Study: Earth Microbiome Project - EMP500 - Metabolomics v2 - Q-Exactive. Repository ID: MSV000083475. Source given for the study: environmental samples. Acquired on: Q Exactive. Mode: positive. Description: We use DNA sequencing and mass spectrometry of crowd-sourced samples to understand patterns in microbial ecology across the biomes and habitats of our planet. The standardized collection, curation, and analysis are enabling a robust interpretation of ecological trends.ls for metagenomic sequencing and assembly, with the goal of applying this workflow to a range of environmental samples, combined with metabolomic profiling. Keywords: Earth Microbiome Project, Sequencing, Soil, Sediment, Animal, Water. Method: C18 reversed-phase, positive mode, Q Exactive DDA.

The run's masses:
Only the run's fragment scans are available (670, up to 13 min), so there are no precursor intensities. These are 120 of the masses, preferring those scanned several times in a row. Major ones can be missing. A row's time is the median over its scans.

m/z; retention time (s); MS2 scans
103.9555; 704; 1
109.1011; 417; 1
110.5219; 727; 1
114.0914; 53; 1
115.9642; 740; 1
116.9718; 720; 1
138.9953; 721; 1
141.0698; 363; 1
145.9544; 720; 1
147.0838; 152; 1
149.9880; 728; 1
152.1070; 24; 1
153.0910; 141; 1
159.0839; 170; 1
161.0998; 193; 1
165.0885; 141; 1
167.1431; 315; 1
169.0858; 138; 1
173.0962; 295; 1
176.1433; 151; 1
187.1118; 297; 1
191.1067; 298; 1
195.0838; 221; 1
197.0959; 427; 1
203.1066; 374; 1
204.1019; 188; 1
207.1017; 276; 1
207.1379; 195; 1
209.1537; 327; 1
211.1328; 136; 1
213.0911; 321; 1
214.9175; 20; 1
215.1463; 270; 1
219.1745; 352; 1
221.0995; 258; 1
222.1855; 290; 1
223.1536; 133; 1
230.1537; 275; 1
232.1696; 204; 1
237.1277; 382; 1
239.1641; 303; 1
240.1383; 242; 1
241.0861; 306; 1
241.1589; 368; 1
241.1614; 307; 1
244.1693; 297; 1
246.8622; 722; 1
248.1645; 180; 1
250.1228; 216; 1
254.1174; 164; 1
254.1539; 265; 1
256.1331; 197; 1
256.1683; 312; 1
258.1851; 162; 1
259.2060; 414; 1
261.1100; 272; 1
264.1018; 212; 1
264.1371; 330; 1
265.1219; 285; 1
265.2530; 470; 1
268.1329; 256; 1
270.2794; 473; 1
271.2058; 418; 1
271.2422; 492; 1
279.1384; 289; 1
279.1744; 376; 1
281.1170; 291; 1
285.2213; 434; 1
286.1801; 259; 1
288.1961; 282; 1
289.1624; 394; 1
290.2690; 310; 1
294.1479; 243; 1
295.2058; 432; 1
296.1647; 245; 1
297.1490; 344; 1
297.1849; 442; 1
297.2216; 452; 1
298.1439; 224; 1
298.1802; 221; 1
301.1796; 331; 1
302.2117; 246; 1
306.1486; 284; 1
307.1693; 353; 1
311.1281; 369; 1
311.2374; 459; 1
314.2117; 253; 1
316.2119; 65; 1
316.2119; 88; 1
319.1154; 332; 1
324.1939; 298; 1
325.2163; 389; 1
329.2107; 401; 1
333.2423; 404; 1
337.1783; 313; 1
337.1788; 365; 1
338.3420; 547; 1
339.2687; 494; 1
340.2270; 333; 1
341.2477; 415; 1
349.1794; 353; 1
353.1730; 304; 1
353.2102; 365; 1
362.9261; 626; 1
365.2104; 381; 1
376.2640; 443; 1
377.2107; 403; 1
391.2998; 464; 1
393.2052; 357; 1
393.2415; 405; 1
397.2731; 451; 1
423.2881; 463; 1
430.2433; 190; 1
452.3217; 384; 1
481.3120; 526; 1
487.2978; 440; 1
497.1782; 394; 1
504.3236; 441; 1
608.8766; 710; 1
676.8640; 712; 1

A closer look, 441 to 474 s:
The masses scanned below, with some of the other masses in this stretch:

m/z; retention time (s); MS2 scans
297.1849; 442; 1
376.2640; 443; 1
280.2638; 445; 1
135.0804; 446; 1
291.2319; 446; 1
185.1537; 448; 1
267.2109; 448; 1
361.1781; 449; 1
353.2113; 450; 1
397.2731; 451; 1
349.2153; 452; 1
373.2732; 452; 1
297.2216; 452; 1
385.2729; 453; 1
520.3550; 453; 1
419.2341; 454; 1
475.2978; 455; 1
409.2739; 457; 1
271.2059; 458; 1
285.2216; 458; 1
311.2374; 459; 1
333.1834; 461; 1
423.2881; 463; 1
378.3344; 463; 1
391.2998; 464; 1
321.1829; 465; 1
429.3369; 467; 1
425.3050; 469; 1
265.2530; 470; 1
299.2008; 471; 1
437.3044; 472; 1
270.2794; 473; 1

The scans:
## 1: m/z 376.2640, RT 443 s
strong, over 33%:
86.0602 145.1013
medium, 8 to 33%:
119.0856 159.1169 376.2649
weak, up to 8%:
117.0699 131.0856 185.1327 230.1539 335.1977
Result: Fragments: 145.1013 C11H13+, 119.0856 C9H11+, 86.0602 C4H8NO+. Tentative composition C26H34NO+.

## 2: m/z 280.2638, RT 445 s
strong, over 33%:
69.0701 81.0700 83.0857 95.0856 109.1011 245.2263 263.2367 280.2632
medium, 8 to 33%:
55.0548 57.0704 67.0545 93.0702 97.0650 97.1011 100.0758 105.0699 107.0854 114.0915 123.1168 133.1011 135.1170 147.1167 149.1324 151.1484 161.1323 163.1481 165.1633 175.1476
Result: Precursor loses NH3 to 263.2367, H2O + NH3 to 245.2263. Fragment formulas: 263.2367 C18H31O+, 95.0856 C7H11+. Tentatively the lipid FA 18:2 amide (C18H33NO, [M+H]+).

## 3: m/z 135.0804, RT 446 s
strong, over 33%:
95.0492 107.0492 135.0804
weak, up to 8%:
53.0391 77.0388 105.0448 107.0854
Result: Assigned ions: 107.0492 C7H7O+, 95.0492 C6H7O+. Ion formula C9H11O+; adduct and structure open. Class: Phenol ethers.

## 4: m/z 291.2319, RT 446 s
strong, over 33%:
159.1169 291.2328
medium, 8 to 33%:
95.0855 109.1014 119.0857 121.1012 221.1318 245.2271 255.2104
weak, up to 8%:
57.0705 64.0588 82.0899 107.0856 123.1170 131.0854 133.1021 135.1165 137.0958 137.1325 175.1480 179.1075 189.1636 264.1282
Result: Ion formula C19H31O2+; adduct and structure open. Class: Steroids and steroid derivatives.
Candidates for C19H30O2 [M+H]+, with the chance of each:
  48% androst-5-en-3beta,17beta-diol, CC12CCC(O)CC1=CCC1C2CCC2(C)C(O)CCC12
  5% CC1CC23CC1CCC2C1(C)CCCC(C)(C(=O)O)C1C3
  4% C=CCCCC1C(=C)CCC2C(C)(C(=O)O)CCCC12C
  43% other

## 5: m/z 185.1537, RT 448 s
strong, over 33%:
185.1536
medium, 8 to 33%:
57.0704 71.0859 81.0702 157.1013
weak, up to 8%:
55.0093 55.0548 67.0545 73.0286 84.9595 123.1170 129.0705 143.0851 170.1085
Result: Fragment formulas: 71.0859 C5H11+, 57.0704 C4H9+. Ion formula C11H21O2+; adduct and structure open.

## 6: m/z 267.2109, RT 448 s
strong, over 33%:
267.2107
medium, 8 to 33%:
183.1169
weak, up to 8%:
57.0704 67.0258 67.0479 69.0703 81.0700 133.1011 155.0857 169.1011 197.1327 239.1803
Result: Precursor loses C2H4 to 239.1803. Assigned product ions: 197.1327 C15H17+, 183.1169 C14H15+, 169.1011 C13H13+, 155.0857 C12H11+, 81.0700 C6H9+, 57.0704 C4H9+. Probably FA 20:5, C20H30O2, as [M+H-2H2O]+.

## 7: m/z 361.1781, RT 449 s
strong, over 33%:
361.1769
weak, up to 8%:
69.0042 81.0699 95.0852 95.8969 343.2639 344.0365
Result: Ion formula C22H26NaO3+; adduct and structure open. This ion alone may not settle the call.

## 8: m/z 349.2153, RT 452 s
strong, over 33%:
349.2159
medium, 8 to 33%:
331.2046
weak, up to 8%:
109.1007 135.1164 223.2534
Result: Precursor loses H2O to 331.2046. Fragments: 331.2046 C24H27O+, 135.1164 C10H15+, 109.1007 C8H13+. Tentative composition C24H29O2+.
Candidates for C24H30O3 [M+H-H2O]+, with the chance of each:
  14% Drospirenone, CC12CCC(=O)C=C1C1CC1C1C2CCC2(C)C1C1CC1C21CCC(=O)O1
  86% other

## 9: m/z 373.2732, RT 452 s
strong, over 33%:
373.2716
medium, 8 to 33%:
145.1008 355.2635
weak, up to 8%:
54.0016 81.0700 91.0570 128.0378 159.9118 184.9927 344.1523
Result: Precursor loses H2O to 355.2635. Fragment formulas: 355.2635 C24H35O2+, 145.1008 C11H13+, 81.0700 C6H9+. Tentative composition C24H37O3+.

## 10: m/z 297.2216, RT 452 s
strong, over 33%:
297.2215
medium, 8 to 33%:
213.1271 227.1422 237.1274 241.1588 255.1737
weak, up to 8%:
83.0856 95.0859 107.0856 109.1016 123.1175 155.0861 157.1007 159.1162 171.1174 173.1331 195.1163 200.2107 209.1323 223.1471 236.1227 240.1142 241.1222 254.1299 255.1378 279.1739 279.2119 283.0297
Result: Precursor loses H2O to 279.2119, C3H6 to 255.1737, C4H8 to 241.1588. Fragment formulas: 255.1737 C18H23O+, 241.1588 C17H21O+, 227.1422 C16H19O+, 213.1271 C15H17O+. Tentative composition C21H29O+.

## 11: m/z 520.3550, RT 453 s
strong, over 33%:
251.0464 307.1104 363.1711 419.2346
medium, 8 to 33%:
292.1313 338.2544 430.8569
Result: [M+NH4]+ of C30H47O4P; best candidate, uncertain: bis(2,4-ditert-butylphenyl) ethyl phosphate, CCOP(=O)(Oc1ccc(C(C)(C)C)cc1C(C)(C)C)Oc1ccc(C(C)(C)C)cc1C(C)(C)C.
Candidates for C30H47O4P [M+NH4]+, with the chance of each:
  62% bis(2,4-ditert-butylphenyl) ethyl phosphate, CCOP(=O)(Oc1ccc(C(C)(C)C)cc1C(C)(C)C)Oc1ccc(C(C)(C)C)cc1C(C)(C)C
  38% other

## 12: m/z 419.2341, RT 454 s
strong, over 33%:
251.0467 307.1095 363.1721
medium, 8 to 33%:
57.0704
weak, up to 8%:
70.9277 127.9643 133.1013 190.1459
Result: Assigned ions: 363.1721 C20H28O4P+, 307.1095 C16H20O4P+, 251.0467 C12H12O4P+, 57.0704 C4H9+. Ion formula C24H36O4P+; adduct and structure open. Class: Organic phosphoric acids and derivatives. Possibly formed in the source.

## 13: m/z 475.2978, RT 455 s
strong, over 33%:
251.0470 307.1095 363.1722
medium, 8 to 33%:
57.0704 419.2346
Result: Precursor loses C4H8 to 419.2346. Fragments: 363.1722 C20H28O4P+, 307.1095 C16H20O4P+, 251.0470 C12H12O4P+. [M+H]+ of C28H43O4P; best candidate, uncertain: bis(2,4-ditert-butylphenyl) hydrogen phosphate, CC(C)(C)c1ccc(OP(=O)(O)Oc2ccc(C(C)(C)C)cc2C(C)(C)C)c(C(C)(C)C)c1. Class: Organic phosphoric acids and derivatives.
Candidates for C28H43O4P [M+H]+, with the chance of each:
  59% bis(2,4-ditert-butylphenyl) hydrogen phosphate, CC(C)(C)c1ccc(OP(=O)(O)Oc2ccc(C(C)(C)C)cc2C(C)(C)C)c(C(C)(C)C)c1
  41% other

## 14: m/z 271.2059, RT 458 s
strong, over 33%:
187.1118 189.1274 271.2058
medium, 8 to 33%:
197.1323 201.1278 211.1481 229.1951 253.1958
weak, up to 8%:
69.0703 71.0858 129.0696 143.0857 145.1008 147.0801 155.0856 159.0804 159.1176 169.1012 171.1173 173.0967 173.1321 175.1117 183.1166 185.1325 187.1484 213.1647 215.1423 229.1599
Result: Fragment formulas: 253.1958 C19H25+, 229.1951 C17H25+, 211.1481 C16H19+, 197.1323 C15H17+, 189.1274 C13H17O+, 187.1118 C13H15O+. Ion formula C19H27O+; adduct and structure open.

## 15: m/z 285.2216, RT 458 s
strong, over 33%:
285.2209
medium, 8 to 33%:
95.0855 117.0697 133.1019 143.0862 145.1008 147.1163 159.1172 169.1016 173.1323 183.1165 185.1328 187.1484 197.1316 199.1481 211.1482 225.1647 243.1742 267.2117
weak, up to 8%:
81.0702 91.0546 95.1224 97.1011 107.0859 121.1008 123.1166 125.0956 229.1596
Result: Ion formula C20H29O+; adduct and structure open.

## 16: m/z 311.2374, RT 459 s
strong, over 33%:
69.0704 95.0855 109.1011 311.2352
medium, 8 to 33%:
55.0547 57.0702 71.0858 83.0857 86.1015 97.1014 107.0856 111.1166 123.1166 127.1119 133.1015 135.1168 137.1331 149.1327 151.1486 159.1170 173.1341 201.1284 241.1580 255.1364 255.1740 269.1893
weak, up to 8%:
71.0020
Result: Precursor loses C3H6 to 269.1893, C4H8 to 255.1740. Fragment formulas: 241.1580 C17H21O+, 159.1170 C12H15+, 123.1166 C9H15+, 109.1011 C8H13+, 95.0855 C7H11+, 69.0704 C5H9+. Tentative composition C22H31O+.
Candidates for C22H30O [M+H]+, with the chance of each:
  14% CC(C=CC1=C(C=CC2=C(C)CCCC2(C)C)CCC1)=CC=O
  8% CC(C=CC1=C(C)CCCC1(C)C)=CC=C1CCC(C=O)=C1C
  8% CC(=CC=O)C=C1C=C(C=CC2=C(C)CCCC2(C)C)CCC1
  4% CC(C=CC1=C(C)CCCC1(C)C)=CC=CC1=C(C=O)CCC1
  66% other

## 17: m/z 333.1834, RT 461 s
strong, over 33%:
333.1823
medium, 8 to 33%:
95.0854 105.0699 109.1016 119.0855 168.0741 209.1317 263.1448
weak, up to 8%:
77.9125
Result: Tentative composition C21H26NaO2+. This ion alone may not settle the call.

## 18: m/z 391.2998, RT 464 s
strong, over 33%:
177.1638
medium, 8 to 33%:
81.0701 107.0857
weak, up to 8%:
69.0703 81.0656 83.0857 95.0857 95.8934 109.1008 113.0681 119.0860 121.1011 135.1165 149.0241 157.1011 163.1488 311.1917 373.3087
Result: Tentative composition C28H39O+. This ion alone may not settle the call.

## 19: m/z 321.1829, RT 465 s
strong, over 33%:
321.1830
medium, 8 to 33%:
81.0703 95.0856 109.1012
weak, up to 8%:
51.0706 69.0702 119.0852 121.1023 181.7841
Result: Assigned ions: 119.0852 C9H11+, 109.1012 C8H13+, 95.0856 C7H11+, 81.0703 C6H9+, 69.0702 C5H9+. Tentative composition C20H26NaO2+.
Candidates for C20H26O2 [M+Na]+, with the chance of each:
  24% Benzestrol, CCC(c1ccc(O)cc1)C(CC)C(C)c1ccc(O)cc1
  76% other

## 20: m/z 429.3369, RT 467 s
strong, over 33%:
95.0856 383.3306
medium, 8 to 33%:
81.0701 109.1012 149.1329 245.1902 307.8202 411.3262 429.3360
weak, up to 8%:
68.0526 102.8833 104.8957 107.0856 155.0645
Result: Assigned ions: 383.3306 C27H43O+, 95.0856 C7H11+, 81.0701 C6H9+. Ion formula C28H45O3+; adduct and structure open.
Candidates for C28H44O3 [M+H]+, with the chance of each:
  18% CC1(C)CCC2(C)CCC3(C(=O)O)C(=CCC4C5CCC(O)C(C)(C)C5CCC43)C2C1
  11% CC(C)C1CCC2(C(=O)O)CCC3C(CCC4C5(C)CCC(=O)C(C)C5CCC34C)C12
  8% CC1CCCC2(C(=O)O)CCC3C(=CCC4C3(C)CCC3C(C)(C)C(O)CCC34C)C12
  4% CC1CC2(C(=O)O)CCC3(C)C4=CCC5C(C)(C)C(O)CCC5(C)C4CCC3(C2)C1C
  4% CC1CCCC2(C(=O)O)CCC3(C)C(C(=O)CC4C5(C)CCCC(C)C5CCC43C)C12
  55% other

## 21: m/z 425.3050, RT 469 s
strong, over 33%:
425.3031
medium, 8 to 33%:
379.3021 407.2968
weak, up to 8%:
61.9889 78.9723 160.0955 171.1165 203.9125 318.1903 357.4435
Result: Ion formula C28H41O3+; adduct and structure open. A better scan would help confirm this.

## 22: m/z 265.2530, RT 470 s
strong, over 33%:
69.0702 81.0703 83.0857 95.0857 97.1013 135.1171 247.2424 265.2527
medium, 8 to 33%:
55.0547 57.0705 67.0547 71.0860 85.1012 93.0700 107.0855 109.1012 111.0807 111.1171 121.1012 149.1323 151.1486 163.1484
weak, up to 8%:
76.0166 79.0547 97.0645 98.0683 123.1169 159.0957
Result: Assigned product ions: 95.0857 C7H11+, 83.0857 C6H11+. Ion formula C18H33O+; adduct and structure open.

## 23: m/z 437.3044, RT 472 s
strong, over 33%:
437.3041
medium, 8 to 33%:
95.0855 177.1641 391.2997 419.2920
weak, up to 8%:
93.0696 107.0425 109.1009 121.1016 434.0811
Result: Precursor loses CH2O2 to 391.2997. Tentative composition C29H41O3+.

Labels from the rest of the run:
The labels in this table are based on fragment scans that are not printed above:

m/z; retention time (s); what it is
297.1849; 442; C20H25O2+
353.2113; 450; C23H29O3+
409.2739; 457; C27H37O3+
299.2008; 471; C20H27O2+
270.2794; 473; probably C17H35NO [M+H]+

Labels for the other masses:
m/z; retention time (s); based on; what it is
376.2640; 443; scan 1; tentatively C26H34NO+
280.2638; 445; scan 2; tentatively FA 18:2 amide, C18H33NO [M+H]+
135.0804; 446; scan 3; C9H11O+
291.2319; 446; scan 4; C19H31O2+
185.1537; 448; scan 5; C11H21O2+
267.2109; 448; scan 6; likely FA 20:5, C20H30O2 [M+H-2H2O]+
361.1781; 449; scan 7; probably C22H26NaO3+
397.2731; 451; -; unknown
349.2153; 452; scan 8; tentatively C24H29O2+
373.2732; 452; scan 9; tentatively C24H37O3+
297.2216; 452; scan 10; tentatively C21H29O+
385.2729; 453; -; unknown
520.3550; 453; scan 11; tentatively bis(2,4-ditert-butylphenyl) ethyl phosphate, C30H47O4P [M+NH4]+, usually a lab contaminant
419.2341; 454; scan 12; C24H36O4P+
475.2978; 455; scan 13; tentatively bis(2,4-ditert-butylphenyl) hydrogen phosphate, C28H43O4P [M+H]+, usually a lab contaminant
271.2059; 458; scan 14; C19H27O+
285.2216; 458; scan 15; C20H29O+
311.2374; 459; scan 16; tentatively C22H31O+
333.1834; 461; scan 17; tentatively C21H26NaO2+
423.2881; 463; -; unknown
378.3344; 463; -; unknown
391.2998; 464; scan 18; tentatively C28H39O+
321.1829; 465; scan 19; tentatively C20H26NaO2+
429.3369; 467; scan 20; C28H45O3+
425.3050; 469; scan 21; probably C28H41O3+
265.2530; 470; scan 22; C18H33O+
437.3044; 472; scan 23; tentatively C29H41O3+